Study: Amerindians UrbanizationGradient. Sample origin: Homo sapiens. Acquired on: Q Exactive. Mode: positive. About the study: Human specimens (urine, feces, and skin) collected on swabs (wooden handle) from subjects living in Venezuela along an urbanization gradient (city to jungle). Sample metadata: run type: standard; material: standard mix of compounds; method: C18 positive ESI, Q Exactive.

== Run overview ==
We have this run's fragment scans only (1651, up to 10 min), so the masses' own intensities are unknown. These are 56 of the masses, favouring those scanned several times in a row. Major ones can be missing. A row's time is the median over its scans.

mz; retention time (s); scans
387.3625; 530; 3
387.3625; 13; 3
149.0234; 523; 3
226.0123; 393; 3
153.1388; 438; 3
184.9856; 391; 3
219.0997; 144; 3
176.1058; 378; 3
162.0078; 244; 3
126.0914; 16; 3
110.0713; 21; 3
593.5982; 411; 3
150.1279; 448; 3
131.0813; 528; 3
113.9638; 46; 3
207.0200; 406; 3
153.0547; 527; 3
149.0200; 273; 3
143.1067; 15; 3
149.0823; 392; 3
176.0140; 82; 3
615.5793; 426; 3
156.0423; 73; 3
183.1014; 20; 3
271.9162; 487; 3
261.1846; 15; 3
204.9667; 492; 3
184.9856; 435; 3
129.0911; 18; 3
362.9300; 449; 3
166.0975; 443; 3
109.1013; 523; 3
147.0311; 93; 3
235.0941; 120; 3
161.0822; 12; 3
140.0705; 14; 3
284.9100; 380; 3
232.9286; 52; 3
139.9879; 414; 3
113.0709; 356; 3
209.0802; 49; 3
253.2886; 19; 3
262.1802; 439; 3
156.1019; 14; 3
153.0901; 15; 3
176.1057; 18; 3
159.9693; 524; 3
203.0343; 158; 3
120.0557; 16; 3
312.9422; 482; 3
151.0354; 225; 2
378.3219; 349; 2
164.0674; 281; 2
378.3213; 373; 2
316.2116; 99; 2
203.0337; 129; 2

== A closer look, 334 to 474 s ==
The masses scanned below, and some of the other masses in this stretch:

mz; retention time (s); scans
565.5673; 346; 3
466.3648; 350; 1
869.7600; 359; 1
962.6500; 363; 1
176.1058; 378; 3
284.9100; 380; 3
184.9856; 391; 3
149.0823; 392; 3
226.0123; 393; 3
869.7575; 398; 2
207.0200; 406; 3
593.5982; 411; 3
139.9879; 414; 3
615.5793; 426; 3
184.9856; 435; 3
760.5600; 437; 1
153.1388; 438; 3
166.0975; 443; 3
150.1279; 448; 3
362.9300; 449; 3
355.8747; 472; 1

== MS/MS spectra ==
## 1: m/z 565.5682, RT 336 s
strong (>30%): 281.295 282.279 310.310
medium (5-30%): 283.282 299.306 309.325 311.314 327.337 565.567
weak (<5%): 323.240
Likely N-[2-(hexadecanoylamino)ethyl]octadecanamide, CCCCCCCCCCCCCCCCCC(=O)NCCNC(=O)CCCCCCCCCCCCCCC or a close isomer (C36H72N2O2, [M+H]+). Likely class: Fatty Acyls.
Peak formulas, by exact mass: 281.295 C18H37N2+; 282.279 C18H36NO+; 299.306 C18H39N2O+; 309.325 C20H41N2+; 310.310 C20H40NO+; 327.337 C20H43N2O+; 565.567 precursor

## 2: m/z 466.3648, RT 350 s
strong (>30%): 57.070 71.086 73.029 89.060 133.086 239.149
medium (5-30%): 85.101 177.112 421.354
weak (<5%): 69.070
Fragments with one fitting formula: 89.060 C4H9O2+, 85.101 C6H13+, 73.029 C3H5O2+, 71.086 C5H11+, 57.070 C4H9+.

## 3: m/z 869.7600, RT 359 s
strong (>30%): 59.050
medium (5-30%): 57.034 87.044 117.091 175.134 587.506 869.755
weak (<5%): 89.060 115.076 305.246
Ion formula probably C54H102NaO6+.
Peak formulas, by exact mass: 57.034 C3H5O+; 59.050 C3H7O+; 87.044 C4H7O2+; 115.076 C6H11O2+; 117.091 C6H13O2+; 175.134 C9H19O3+; 305.246 C18H34NaO2+; 587.506 C38H67O4+; 869.755 precursor

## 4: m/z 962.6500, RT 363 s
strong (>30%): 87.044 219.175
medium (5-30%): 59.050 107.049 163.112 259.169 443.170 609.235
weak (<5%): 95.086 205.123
Fragments with one fitting formula: 87.044 C4H7O2+, 59.050 C3H7O+.

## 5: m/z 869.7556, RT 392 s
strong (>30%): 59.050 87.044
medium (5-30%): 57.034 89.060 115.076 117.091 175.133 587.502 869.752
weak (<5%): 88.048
Ion formula probably C54H102NaO6+.
Peak formulas, by exact mass: 57.034 C3H5O+; 59.050 C3H7O+; 87.044 C4H7O2+; 115.076 C6H11O2+; 117.091 C6H13O2+; 175.133 C9H19O3+; 869.752 precursor

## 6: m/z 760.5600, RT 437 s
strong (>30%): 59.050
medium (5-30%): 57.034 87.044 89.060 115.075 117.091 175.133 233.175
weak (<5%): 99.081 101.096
Fragments with one fitting formula: 89.060 C4H9O2+, 87.044 C4H7O2+, 59.050 C3H7O+, 57.034 C3H5O+.

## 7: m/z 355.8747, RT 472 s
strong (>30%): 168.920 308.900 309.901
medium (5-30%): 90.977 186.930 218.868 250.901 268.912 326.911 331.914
Reads as inorganic or metal-containing ion.

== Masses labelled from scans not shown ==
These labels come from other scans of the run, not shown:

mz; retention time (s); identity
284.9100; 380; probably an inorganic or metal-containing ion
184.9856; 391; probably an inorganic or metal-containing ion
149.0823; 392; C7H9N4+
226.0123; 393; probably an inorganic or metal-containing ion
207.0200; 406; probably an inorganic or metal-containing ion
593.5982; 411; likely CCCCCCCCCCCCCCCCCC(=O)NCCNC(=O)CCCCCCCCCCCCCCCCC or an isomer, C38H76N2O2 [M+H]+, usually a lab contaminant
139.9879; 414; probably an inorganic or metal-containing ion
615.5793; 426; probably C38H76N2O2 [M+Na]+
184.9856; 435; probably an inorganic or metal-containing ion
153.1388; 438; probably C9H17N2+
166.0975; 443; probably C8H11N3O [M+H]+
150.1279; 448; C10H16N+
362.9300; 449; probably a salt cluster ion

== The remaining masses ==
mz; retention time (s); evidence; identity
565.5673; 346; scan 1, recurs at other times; likely N-[2-(hexadecanoylamino)ethyl]octadecanamide or an isomer, C36H72N2O2 [M+H]+, usually a lab contaminant (perhaps background, or a peak's tail)
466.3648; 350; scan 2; unknown
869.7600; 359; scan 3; tentatively C54H102NaO6+
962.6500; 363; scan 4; unknown
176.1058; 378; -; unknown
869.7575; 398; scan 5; tentatively C54H102NaO6+
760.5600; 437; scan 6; unknown
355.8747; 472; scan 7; probably an inorganic or metal-containing ion